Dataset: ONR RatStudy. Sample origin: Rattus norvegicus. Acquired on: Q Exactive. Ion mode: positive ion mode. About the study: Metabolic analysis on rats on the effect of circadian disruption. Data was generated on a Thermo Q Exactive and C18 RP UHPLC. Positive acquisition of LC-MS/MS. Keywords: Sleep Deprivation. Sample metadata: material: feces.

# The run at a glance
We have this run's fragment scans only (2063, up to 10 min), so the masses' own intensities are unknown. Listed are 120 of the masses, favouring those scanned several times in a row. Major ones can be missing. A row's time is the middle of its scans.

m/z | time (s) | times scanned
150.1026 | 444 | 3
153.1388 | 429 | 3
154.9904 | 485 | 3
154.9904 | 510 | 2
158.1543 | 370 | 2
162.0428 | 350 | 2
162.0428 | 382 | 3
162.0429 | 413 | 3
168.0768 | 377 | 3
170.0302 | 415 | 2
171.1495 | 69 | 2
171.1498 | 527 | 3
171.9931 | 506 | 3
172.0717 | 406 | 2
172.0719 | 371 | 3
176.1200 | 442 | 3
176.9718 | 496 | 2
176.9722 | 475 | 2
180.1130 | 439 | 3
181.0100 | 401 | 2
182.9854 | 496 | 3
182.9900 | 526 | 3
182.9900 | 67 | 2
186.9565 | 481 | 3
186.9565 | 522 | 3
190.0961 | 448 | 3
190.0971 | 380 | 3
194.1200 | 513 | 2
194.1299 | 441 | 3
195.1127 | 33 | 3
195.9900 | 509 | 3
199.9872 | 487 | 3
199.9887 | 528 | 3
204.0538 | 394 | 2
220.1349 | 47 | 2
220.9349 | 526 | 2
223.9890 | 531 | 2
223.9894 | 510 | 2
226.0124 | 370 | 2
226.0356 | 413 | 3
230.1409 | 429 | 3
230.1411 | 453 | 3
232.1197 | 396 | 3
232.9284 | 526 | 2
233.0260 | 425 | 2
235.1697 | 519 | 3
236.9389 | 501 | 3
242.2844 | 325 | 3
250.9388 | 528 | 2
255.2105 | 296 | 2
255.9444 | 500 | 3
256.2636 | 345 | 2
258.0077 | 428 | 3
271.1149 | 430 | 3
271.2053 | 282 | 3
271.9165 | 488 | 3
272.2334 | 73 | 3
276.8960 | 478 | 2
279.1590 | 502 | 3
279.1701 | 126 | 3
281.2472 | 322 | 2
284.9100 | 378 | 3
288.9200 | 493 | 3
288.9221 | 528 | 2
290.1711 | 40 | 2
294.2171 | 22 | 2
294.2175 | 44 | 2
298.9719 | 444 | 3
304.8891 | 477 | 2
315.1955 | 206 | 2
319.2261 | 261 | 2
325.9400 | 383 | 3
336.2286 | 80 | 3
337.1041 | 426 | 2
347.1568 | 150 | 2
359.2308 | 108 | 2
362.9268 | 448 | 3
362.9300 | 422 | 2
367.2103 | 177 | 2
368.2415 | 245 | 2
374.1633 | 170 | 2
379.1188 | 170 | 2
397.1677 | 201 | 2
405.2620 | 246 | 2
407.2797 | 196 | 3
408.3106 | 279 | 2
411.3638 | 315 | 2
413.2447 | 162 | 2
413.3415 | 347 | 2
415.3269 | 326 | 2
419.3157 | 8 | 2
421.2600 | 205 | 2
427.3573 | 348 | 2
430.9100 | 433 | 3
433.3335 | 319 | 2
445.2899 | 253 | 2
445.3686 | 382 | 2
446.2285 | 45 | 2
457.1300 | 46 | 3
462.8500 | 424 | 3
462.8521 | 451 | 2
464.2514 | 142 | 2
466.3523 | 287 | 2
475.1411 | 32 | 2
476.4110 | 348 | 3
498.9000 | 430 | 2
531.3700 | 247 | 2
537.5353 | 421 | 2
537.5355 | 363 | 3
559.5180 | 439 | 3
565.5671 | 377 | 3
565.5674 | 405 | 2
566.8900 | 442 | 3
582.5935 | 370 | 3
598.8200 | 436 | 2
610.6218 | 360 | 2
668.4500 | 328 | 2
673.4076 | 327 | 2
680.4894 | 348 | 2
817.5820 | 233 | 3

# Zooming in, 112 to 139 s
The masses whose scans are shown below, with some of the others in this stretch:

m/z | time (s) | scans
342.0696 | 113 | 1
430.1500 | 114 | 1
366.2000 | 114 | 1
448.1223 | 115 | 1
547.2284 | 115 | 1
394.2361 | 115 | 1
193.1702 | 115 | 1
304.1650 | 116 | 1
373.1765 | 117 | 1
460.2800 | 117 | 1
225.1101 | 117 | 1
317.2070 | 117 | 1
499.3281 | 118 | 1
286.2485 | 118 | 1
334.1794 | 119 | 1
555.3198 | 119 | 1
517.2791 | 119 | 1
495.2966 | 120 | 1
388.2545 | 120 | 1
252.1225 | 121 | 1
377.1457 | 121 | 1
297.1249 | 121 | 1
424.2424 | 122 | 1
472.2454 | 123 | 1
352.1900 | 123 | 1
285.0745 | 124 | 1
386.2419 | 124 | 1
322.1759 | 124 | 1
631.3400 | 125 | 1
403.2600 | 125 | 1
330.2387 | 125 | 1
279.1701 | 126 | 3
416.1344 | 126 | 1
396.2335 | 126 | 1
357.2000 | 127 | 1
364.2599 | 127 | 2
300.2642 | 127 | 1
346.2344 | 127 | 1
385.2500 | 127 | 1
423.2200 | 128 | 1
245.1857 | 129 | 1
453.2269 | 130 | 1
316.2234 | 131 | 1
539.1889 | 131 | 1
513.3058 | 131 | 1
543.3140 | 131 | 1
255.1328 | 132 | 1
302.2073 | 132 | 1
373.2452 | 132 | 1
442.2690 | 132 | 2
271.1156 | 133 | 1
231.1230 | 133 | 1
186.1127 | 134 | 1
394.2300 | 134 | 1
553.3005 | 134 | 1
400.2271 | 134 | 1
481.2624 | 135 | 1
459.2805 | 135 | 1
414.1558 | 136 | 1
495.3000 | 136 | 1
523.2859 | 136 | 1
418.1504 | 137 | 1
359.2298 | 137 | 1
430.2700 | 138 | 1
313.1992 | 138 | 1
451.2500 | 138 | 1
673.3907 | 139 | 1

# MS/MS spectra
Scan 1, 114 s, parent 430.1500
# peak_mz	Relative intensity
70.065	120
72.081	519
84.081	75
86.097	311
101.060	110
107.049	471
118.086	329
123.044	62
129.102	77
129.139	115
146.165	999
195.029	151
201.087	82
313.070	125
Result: Low-mass fragments fit 146.165 C7H20N3+, 129.139 C7H17N2+, 118.086 C5H12NO2+, 86.097 C5H12N+, 84.081 C5H10N+, 72.081 C4H10N+, 70.065 C4H8N+. Often a marker: 86.097 (leucine or isoleucine immonium); isomers are possible. No confident formula. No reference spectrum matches.

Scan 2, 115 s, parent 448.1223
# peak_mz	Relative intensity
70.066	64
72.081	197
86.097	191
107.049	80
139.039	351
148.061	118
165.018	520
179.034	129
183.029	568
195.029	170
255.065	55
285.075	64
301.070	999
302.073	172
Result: Likely formula C21H21NO10 ([M+H]+, ion C21H22NO10+). Confidence 0.76.
Annotated peaks: 301.070 C16H13O6+; 285.075 C16H13O5+; 255.065 C15H11O4+; 195.029 C9H7O5+; 183.029 C8H7O5+; 179.034 C9H7O4+; 165.018 C8H5O4+; 148.061 C5H10NO4+; 139.039 C7H7O3+; 107.049 C7H7O+; 86.097 C5H12N+; 72.081 C4H10N+; 70.066 C4H8N+

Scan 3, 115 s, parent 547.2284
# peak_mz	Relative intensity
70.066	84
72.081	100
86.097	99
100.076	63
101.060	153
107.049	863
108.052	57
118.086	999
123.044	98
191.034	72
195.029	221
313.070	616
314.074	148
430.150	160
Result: Low-mass fragments fit 118.086 C5H12NO2+, 86.097 C5H12N+, 72.081 C4H10N+, 70.066 C4H8N+. Ranked ion formulas (unconfirmed): C27H35N2O10+, score 0.09. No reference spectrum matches.

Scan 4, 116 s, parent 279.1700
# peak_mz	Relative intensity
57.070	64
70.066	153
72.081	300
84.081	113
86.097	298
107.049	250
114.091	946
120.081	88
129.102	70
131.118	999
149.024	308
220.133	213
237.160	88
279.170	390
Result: Likely formula C15H22N2O3 ([M+H]+, ion C15H23N2O3+). Confidence 0.97.
Annotated peaks: 279.170 C15H23N2O3+ (precursor); 237.160 C13H21N2O2+ loss of C2H2O; 220.133 C13H18NO2+ loss of C2H5NO; 149.024 C8H5O3+; 131.118 C6H15N2O+; 129.102 C6H13N2O+; 120.081 C8H10N+; 114.091 C6H12NO+; 107.049 C7H7O+; 86.097 C5H12N+; 84.081 C5H10N+; 72.081 C4H10N+; 70.066 C4H8N+; 57.070 C4H9+
Candidates for C15H22N2O3 [M+H]+, with the chance of each: CC(=O)NCCCCNC(=O)CCc1ccccc1O (in silico) 13%; CC(=O)NCCCCNC(=O)CCc1ccc(O)cc1 (in silico) 3%; none of these 84%

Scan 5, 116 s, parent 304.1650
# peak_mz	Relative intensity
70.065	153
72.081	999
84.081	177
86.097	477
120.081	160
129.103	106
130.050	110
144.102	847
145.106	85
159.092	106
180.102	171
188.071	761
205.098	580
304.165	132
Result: C16H21N3O3, [M+H]+: Val-trp or an isomer (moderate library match). C(C)(C)C(N)C(=O)NC(Cc1c[nH]c2ccccc12)C(=O)O. Compound class: Carboxylic acids and derivatives.
Annotated peaks: 304.165 C16H22N3O3+ (precursor); 205.098 C11H13N2O2+ loss of C5H9NO; 188.071 C11H10NO2+; 180.102 C10H14NO2+; 159.092 C10H11N2+; 144.102 C7H14NO2+; 129.103 C6H13N2O+; 120.081 C8H10N+; 86.097 C5H12N+; 84.081 C5H10N+; 72.081 C4H10N+; 70.065 C4H8N+

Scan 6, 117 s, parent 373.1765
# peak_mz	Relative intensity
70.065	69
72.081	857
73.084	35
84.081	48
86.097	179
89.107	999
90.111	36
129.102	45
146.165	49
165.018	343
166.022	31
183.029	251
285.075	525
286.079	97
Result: Likely formula C20H24N2O5 ([M+H]+, ion C20H25N2O5+). Confidence 0.96. Class: Flavonoids.
Annotated peaks: 285.075 C16H13O5+ loss of C4H12N2; 183.029 C8H7O5+; 165.018 C8H5O4+; 129.102 C6H13N2O+; 89.107 C4H13N2+; 86.097 C5H12N+; 84.081 C5H10N+; 72.081 C4H10N+; 70.065 C4H8N+
Candidates for C20H24N2O5 [M+H]+, with the chance of each: NCCCCNCc1c(O)cc2c(c1O)C(=O)CC(c1ccc(O)cc1)O2 (in silico) 12%; none of these 88%

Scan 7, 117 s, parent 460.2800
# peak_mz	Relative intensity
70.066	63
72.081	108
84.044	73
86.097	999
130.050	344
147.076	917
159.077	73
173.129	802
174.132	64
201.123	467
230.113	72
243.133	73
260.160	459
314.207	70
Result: Likely formula C20H37N5O7 ([M+H]+, ion C20H38N5O7+). Confidence 0.97.
Annotated peaks: 314.207 C15H28N3O4+; 260.160 C11H22N3O4+; 243.133 C11H19N2O4+; 230.113 C9H16N3O4+; 201.123 C9H17N2O3+; 173.129 C8H17N2O2+; 159.077 C6H11N2O3+; 147.076 C5H11N2O3+; 130.050 C5H8NO3+; 86.097 C5H12N+; 84.044 C4H6NO+; 72.081 C4H10N+; 70.066 C4H8N+

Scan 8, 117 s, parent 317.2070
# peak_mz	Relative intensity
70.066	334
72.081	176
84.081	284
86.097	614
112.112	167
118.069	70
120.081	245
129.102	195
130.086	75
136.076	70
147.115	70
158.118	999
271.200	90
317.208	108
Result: Likely formula C15H28N2O5 ([M+H]+, ion C15H29N2O5+). Confidence 0.95. Class: Carboxylic acids and derivatives.
Annotated peaks: 317.208 C15H29N2O5+ (precursor); 271.200 C14H27N2O3+ loss of CH2O2; 158.118 C8H16NO2+; 136.076 C8H10NO+; 130.086 C6H12NO2+; 129.102 C6H13N2O+; 120.081 C8H10N+; 112.112 C7H14N+; 86.097 C5H12N+; 84.081 C5H10N+; 72.081 C4H10N+; 70.066 C4H8N+

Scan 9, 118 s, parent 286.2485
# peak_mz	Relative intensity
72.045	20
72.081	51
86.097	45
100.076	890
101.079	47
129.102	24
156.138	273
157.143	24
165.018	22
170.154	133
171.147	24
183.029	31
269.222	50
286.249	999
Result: Likely formula C15H31N3O2 ([M+H]+, ion C15H32N3O2+). Confidence 0.89.
Annotated peaks: 286.249 C15H32N3O2+ (precursor); 269.222 C15H29N2O2+ loss of NH3; 170.154 C10H20NO+; 156.138 C9H18NO+; 100.076 C5H10NO+; 86.097 C5H12N+; 72.081 C4H10N+
Candidates for C15H31N3O2 [M+H]+, with the chance of each: CCCCCC(=O)NCCCCNCCCNC(C)=O (in silico) 9%; CC(=O)NCCCCNCCCNC(=O)C(C)C(C)C (in silico) 4%; CCCCCC(=O)NCCCNCCCCNC(C)=O (in silico) 4%; CC(=O)NCCCNCCCCNC(=O)C(C)C(C)C (in silico) 3%; none of these 80%

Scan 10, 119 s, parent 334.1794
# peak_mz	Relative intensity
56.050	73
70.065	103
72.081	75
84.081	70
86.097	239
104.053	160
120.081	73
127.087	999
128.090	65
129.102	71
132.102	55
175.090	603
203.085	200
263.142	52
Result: Likely formula C14H27N3O4S ([M+H]+, ion C14H28N3O4S+). Confidence 1.00. Class: Carboxylic acids and derivatives.
Annotated peaks: 263.142 C11H23N2O3S+ loss of C3H5NO; 203.085 C8H15N2O2S+; 175.090 C7H15N2OS+; 132.102 C6H14NO2+; 129.102 C6H13N2O+; 127.087 C6H11N2O+; 120.081 C8H10N+; 104.053 C4H10NS+; 86.097 C5H12N+; 84.081 C5H10N+; 72.081 C4H10N+; 70.065 C4H8N+; 56.050 C3H6N+
Candidates for C14H27N3O4S [M+H]+, with the chance of each: Ala-Met-Ile, CCC(C)C(NC(=O)C(CCSC)NC(=O)C(C)N)C(=O)O 25%; none of these 75%

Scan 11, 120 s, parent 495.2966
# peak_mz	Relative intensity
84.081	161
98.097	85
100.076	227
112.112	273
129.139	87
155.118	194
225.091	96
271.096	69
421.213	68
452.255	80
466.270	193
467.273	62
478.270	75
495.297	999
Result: Likely formula C28H38N4O4 ([M+H]+, ion C28H39N4O4+). Confidence 0.98. Class: Macrolactams.
Annotated peaks: 495.297 C28H39N4O4+ (precursor); 478.270 C28H36N3O4+ loss of NH3; 466.270 C27H36N3O4+ loss of CH3N; 452.255 C26H34N3O4+ loss of C2H5N; 421.213 C25H29N2O4+ loss of C3H10N2; 225.091 C15H13O2+; 155.118 C8H15N2O+; 129.139 C7H17N2+; 112.112 C7H14N+; 100.076 C5H10NO+; 98.097 C6H12N+; 84.081 C5H10N+
Candidates for C28H38N4O4 [M+H]+, with the chance of each: O=C1CC2NCCCNCCCCN(CCCN1)C(=O)CCc1ccc(O)c(c1)Oc1ccc2cc1 (in silico) 18%; none of these 82%

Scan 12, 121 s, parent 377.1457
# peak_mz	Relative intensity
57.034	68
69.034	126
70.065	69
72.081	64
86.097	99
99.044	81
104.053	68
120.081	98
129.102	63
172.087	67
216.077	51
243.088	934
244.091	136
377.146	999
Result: [M+H]+ of C17H20N4O6. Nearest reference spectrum Riboflavin, Cc1cc2nc3c(=O)[nH]c(=O)nc-3n(CC(O)C(O)C(O)CO)c2cc1C; the fit is partial, so an isomer is as likely.
Annotated peaks: 377.146 C17H21N4O6+ (precursor); 216.077 C11H10N3O2+; 172.087 C10H10N3+; 99.044 C5H7O2+; 69.034 C4H5O+; 57.034 C3H5O+

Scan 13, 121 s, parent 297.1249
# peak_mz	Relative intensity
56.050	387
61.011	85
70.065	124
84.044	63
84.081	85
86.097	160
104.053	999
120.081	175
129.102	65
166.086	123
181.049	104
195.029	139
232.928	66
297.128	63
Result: [M+H]+ of C14H20N2O3S. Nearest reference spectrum H-Met-Phe-OH, C(=O)(NC(Cc1ccccc1)C(=O)O)C(N)CCSC; the fit is partial, so an isomer is as likely.
Annotated peaks: 297.128 C14H21N2O3S+ (precursor); 166.086 C9H12NO2+; 120.081 C8H10N+; 104.053 C4H10NS+; 86.097 C5H12N+; 84.081 C5H10N+; 84.044 C4H6NO+; 70.065 C4H8N+; 61.011 C2H5S+; 56.050 C3H6N+

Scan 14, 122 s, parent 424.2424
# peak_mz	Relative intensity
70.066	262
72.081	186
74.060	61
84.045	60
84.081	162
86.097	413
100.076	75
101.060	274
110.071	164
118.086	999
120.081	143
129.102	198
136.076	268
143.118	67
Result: Low-mass fragments fit 120.081 C8H10N+, 118.086 C5H12NO2+, 86.097 C5H12N+, 84.081 C5H10N+, 84.045 C4H6NO+, 74.060 C3H8NO+, 72.081 C4H10N+, 70.066 C4H8N+. Often a marker: 86.097 (leucine or isoleucine immonium), 84.081 (lysine or pipecolate immonium), 70.066 (proline immonium); isomers are possible. No confident formula. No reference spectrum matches.

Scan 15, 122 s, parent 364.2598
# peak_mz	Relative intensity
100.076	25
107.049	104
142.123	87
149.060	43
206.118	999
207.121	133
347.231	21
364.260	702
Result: Likely formula C20H33N3O3 ([M+H]+, ion C20H34N3O3+). Confidence 0.80.
Annotated peaks: 364.260 C20H34N3O3+ (precursor); 206.118 C12H16NO2+; 149.060 C9H9O2+; 142.123 C8H16NO+; 107.049 C7H7O+
Candidates for C20H33N3O3 [M+H]+, with the chance of each: CCCC(=O)NCCCCNCCCNC(=O)CCc1ccc(O)cc1 (in silico) 17%; none of these 83%

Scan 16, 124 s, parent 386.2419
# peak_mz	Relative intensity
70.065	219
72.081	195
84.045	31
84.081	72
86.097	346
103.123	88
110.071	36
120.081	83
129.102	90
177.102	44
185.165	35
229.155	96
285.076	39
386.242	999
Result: Elutes with scan 15, and the two masses fit one molecule, C20H33N3O3, as [M+H]+ there and [M+Na]+ here. From this scan alone: Low-mass fragments fit 120.081 C8H10N+, 103.123 C5H15N2+, 86.097 C5H12N+, 84.081 C5H10N+, 84.045 C4H6NO+, 72.081 C4H10N+, 70.065 C4H8N+. Often a marker: 120.081 (phenylalanine immonium), 86.097 (leucine or isoleucine immonium), 84.081 (lysine or pipecolate immonium); isomers are possible. No confident formula. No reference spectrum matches.

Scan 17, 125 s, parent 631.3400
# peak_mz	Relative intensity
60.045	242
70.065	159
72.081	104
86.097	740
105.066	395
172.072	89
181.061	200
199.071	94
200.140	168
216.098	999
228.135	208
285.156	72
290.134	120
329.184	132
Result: Likely formula C26H46N8O10 ([M+H]+, ion C26H47N8O10+). Confidence 0.93.
Annotated peaks: 228.135 C10H18N3O3+; 200.140 C9H18N3O2+; 181.061 C8H9N2O3+; 172.072 C6H10N3O3+; 105.066 C3H9N2O2+; 86.097 C5H12N+; 72.081 C4H10N+; 70.065 C4H8N+; 60.045 C2H6NO+

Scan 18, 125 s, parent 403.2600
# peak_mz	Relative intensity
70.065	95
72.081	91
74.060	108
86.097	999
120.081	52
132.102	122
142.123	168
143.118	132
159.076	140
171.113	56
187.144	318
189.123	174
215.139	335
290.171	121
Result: Ranked ion formulas (unconfirmed): C23H35N2O4+, score 0.57. If right, neutral C23H34N2O4, [M+H]+. Under C23H35N2O4+: fragment formulas: 215.139 C10H19N2O3+, 189.123 C8H17N2O3+, 187.144 C9H19N2O2+, 171.113 C8H15N2O2+, 159.076 C6H11N2O3+, 143.118 C7H15N2O+, 142.123 C8H16NO+, 132.102 C6H14NO2+, 120.081 C8H10N+, 86.097 C5H12N+, 74.060 C3H8NO+, 72.081 C4H10N+, 70.065 C4H8N+. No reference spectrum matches.

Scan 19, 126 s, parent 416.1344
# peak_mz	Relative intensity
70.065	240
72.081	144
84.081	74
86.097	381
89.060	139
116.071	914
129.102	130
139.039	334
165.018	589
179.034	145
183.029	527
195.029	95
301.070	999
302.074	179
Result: Likely formula C21H21NO8 ([M+H]+, ion C21H22NO8+). Confidence 0.97. Class: Flavonoids.
Annotated peaks: 301.070 C16H13O6+; 195.029 C9H7O5+; 183.029 C8H7O5+; 179.034 C9H7O4+; 165.018 C8H5O4+; 139.039 C7H7O3+; 116.071 C5H10NO2+; 89.060 C4H9O2+; 86.097 C5H12N+; 84.081 C5H10N+; 72.081 C4H10N+; 70.065 C4H8N+

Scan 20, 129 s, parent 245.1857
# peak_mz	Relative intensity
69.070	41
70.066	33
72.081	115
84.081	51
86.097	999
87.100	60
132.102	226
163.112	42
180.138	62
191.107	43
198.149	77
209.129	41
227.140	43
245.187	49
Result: Likely formula C12H24N2O3 ([M+H]+, ion C12H25N2O3+). Confidence 0.94. Class: Carboxylic acids and derivatives.
Annotated peaks: 245.187 C12H25N2O3+ (precursor); 198.149 C11H20NO2+ loss of CH5NO; 180.138 C11H18NO+; 163.112 C11H15O+; 132.102 C6H14NO2+; 86.097 C5H12N+; 84.081 C5H10N+; 72.081 C4H10N+; 69.070 C5H9+
Candidates for C12H24N2O3 [M+H]+, with the chance of each: Isoleucylisoleucine, CCC(C)C(N)C(=O)NC(C(=O)O)C(C)CC 6%; Leucylleucine, CC(C)CC(N)C(=O)NC(CC(C)C)C(=O)O 5%; H-Leu-Ile-OH, CCC(C)C(NC(=O)C(N)CC(C)C)C(=O)O 5%; H-Ile-Leu-OH, CCC(C)C(N)C(=O)NC(CC(C)C)C(=O)O 4%; none of these 80%

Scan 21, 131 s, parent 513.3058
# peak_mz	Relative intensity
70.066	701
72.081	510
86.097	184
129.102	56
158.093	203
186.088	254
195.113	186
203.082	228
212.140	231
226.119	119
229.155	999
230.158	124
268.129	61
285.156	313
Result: Likely formula C23H40N6O7 ([M+H]+, ion C23H41N6O7+). This scan alone may not settle the call. Confidence 0.79.
Annotated peaks: 285.156 C12H21N4O4+; 268.129 C12H18N3O4+; 229.155 C11H21N2O3+; 226.119 C10H16N3O3+; 212.140 C10H18N3O2+; 203.082 C11H11N2O2+; 195.113 C10H15N2O2+; 186.088 C7H12N3O3+; 158.093 C6H12N3O2+; 129.102 C6H13N2O+; 86.097 C5H12N+; 72.081 C4H10N+; 70.066 C4H8N+
Candidates for C23H40N6O7 [M+H]+, with the chance of each: CCC(C)C(NC(=O)C1CCCN1C(=O)C(NC(=O)C(C)NC(=O)C(N)CC(N)=O)C(C)C)C(=O)O (in silico) 7%; CC(C)CC(NC(=O)C1CCCN1C(=O)C(NC(=O)C(C)NC(=O)C(N)CC(N)=O)C(C)C)C(=O)O (in silico) 3%; none of these 90%

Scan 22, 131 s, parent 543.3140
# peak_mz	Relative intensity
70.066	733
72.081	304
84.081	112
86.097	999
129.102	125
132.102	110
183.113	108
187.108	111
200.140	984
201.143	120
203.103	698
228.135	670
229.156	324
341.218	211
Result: Likely formula C24H42N6O8 ([M+H]+, ion C24H43N6O8+). Confidence 0.98.
Annotated peaks: 229.156 C11H21N2O3+; 228.135 C10H18N3O3+; 200.140 C9H18N3O2+; 187.108 C8H15N2O3+; 183.113 C9H15N2O2+; 132.102 C6H14NO2+; 129.102 C6H13N2O+; 86.097 C5H12N+; 84.081 C5H10N+; 72.081 C4H10N+; 70.066 C4H8N+

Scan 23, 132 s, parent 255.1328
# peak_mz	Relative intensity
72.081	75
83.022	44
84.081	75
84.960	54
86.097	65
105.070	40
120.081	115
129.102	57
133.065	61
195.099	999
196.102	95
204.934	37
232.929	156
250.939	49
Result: Ion formula probably C12H19N2O4+. This spectrum alone may not be enough to confirm it. Some main peaks are unassigned, so the spectrum may be mixed.

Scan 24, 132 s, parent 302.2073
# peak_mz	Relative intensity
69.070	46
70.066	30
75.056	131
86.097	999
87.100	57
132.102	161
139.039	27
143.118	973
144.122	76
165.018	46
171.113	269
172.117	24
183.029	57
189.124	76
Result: Likely formula C14H27N3O4 ([M+H]+, ion C14H28N3O4+). Confidence 0.99.
Annotated peaks: 189.124 C8H17N2O3+; 171.113 C8H15N2O2+; 165.018 C8H5O4+; 143.118 C7H15N2O+; 132.102 C6H14NO2+; 86.097 C5H12N+; 75.056 C2H7N2O+; 69.070 C5H9+
Candidates for C14H27N3O4 [M+H]+, with the chance of each: Gly-Ile-Ile, CCC(C)C(NC(=O)C(NC(=O)CN)C(C)CC)C(=O)O 17%; Gly-Leu-Ile, CCC(C)C(NC(=O)C(CC(C)C)NC(=O)CN)C(=O)O 5%; Gly-Ile-Leu, CCC(C)C(NC(=O)CN)C(=O)NC(CC(C)C)C(=O)O 4%; none of these 74%

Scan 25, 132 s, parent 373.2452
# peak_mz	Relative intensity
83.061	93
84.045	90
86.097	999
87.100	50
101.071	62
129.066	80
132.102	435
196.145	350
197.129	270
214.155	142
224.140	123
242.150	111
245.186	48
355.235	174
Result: Mass differences fit H2O to 355.235. Low-mass fragments fit 101.071 C4H9N2O+, 86.097 C5H12N+, 84.045 C4H6NO+, 83.061 C4H7N2+. Often a marker: 86.097 (leucine or isoleucine immonium); isomers are possible. Ranked ion formulas (unconfirmed): C17H33N4O5+, score 0.42. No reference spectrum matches.

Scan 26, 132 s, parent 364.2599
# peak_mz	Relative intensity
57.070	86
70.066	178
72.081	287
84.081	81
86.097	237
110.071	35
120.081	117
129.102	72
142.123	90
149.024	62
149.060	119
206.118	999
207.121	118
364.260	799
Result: Ion formula probably C20H34N3O3+. Confidence 0.55.
Annotated peaks: 364.260 C20H34N3O3+ (precursor); 206.118 C12H16NO2+; 149.060 C9H9O2+; 149.024 C8H5O3+; 142.123 C8H16NO+; 129.102 C6H13N2O+; 120.081 C8H10N+; 86.097 C5H12N+; 84.081 C5H10N+; 72.081 C4H10N+; 70.066 C4H8N+; 57.070 C4H9+

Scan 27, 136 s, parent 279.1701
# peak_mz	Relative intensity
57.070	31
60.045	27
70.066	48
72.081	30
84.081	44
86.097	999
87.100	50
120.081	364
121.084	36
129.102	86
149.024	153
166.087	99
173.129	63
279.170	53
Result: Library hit: H-Leu-Phe-OH; C15H22N2O3; [M+H]+; CC(C)CC(N)C(=O)NC(Cc1ccccc1)C(=O)O. Regioisomers cannot be ruled out by MS2.
Annotated peaks: 279.170 C15H23N2O3+ (precursor); 166.087 C9H12NO2+; 149.024 C8H5O3+; 129.102 C6H13N2O+; 120.081 C8H10N+; 86.097 C5H12N+; 84.081 C5H10N+; 72.081 C4H10N+; 70.066 C4H8N+; 60.045 C2H6NO+

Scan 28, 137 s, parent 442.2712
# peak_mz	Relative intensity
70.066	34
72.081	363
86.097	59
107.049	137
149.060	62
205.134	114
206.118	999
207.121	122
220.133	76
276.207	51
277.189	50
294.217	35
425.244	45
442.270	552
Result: Likely formula C25H35N3O4 ([M+H]+, ion C25H36N3O4+). Confidence 0.96. Class: Phenols.
Annotated peaks: 442.270 C25H36N3O4+ (precursor); 425.244 C25H33N2O4+ loss of NH3; 276.207 C16H26N3O+; 220.133 C13H18NO2+; 206.118 C12H16NO2+; 205.134 C12H17N2O+; 149.060 C9H9O2+; 107.049 C7H7O+; 86.097 C5H12N+; 72.081 C4H10N+
Candidates for C25H35N3O4 [M+H]+, with the chance of each: NCCCCN(CCCNC(=O)CCc1ccc(O)cc1)C(=O)CCc1ccc(O)cc1 (in silico) 17%; O=C(CCc1ccc(O)cc1)NCCCCNCCCNC(=O)CCc1ccc(O)cc1 (in silico) 3%; none of these 80%

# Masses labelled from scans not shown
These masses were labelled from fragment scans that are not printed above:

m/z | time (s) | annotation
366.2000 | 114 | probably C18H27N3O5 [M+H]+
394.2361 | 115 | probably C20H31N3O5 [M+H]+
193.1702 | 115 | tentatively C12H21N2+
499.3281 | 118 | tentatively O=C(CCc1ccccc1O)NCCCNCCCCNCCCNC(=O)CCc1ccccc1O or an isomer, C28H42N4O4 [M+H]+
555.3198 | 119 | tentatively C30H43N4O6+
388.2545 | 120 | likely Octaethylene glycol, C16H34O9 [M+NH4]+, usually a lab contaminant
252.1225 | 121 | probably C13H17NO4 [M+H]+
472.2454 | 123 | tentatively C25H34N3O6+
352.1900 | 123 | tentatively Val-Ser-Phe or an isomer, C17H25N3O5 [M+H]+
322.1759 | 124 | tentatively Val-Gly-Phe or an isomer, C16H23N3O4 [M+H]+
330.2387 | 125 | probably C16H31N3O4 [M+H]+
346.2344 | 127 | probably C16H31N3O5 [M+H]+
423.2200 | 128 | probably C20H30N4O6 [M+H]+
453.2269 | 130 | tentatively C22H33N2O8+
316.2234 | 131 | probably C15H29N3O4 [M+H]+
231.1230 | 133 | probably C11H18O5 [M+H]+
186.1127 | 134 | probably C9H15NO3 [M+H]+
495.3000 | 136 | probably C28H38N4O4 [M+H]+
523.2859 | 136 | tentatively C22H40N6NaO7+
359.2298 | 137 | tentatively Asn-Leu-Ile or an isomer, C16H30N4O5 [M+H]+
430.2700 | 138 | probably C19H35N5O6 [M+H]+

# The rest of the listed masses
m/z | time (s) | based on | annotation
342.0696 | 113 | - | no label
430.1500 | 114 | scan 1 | no label
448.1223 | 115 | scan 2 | probably C21H21NO10 [M+H]+
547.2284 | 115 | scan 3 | no label
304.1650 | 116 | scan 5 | tentatively Val-trp or an isomer, C16H21N3O3 [M+H]+
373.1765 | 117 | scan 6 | probably C20H24N2O5 [M+H]+
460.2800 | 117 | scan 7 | probably C20H37N5O7 [M+H]+
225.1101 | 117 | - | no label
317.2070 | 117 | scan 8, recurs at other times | probably C15H28N2O5 [M+H]+ (perhaps background, or a peak's tail)
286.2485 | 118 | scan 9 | probably C15H31N3O2 [M+H]+
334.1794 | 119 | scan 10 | probably C14H27N3O4S [M+H]+
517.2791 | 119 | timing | probably [M+Na]+ of the molecule that gives 495.2966 (C28H38N4O4)
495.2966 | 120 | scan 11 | probably C28H38N4O4 [M+H]+
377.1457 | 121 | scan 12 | tentatively Riboflavin or an isomer, C17H20N4O6 [M+H]+
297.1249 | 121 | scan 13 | tentatively H-Met-Phe-OH or an isomer, C14H20N2O3S [M+H]+
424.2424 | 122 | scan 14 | no label
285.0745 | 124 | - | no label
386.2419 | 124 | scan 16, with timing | probably [M+Na]+ of the molecule that gives 364.2599 (C20H33N3O3)
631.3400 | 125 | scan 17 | probably C26H46N8O10 [M+H]+
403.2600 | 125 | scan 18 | no label
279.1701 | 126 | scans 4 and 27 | putatively H-Leu-Phe-OH or an isomer, C15H22N2O3 [M+H]+
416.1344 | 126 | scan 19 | probably C21H21NO8 [M+H]+
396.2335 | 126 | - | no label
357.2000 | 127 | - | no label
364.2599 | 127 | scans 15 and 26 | probably C20H33N3O3 [M+H]+
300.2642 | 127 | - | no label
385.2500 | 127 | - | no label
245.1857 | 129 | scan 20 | probably C12H24N2O3 [M+H]+
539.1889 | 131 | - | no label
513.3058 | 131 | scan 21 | probably C23H40N6O7 [M+H]+
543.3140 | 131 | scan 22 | probably C24H42N6O8 [M+H]+
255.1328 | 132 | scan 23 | tentatively C12H19N2O4+ (the spectrum may be mixed)
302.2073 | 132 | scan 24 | probably C14H27N3O4 [M+H]+
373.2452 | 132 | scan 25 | no label
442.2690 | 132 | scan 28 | probably C25H35N3O4 [M+H]+
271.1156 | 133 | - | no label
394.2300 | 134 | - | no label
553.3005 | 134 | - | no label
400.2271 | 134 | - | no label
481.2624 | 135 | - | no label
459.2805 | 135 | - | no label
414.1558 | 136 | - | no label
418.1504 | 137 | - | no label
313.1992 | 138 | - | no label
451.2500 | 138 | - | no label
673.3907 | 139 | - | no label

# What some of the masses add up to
- At 120 s, 2 masses probably come from one molecule, C28H38N4O4: 495.2966 [M+H]+ and 517.2791 [M+Na]+.
- At 127 s, 2 masses probably come from one molecule, C20H33N3O3: 364.2599 [M+H]+ and 386.2419 [M+Na]+.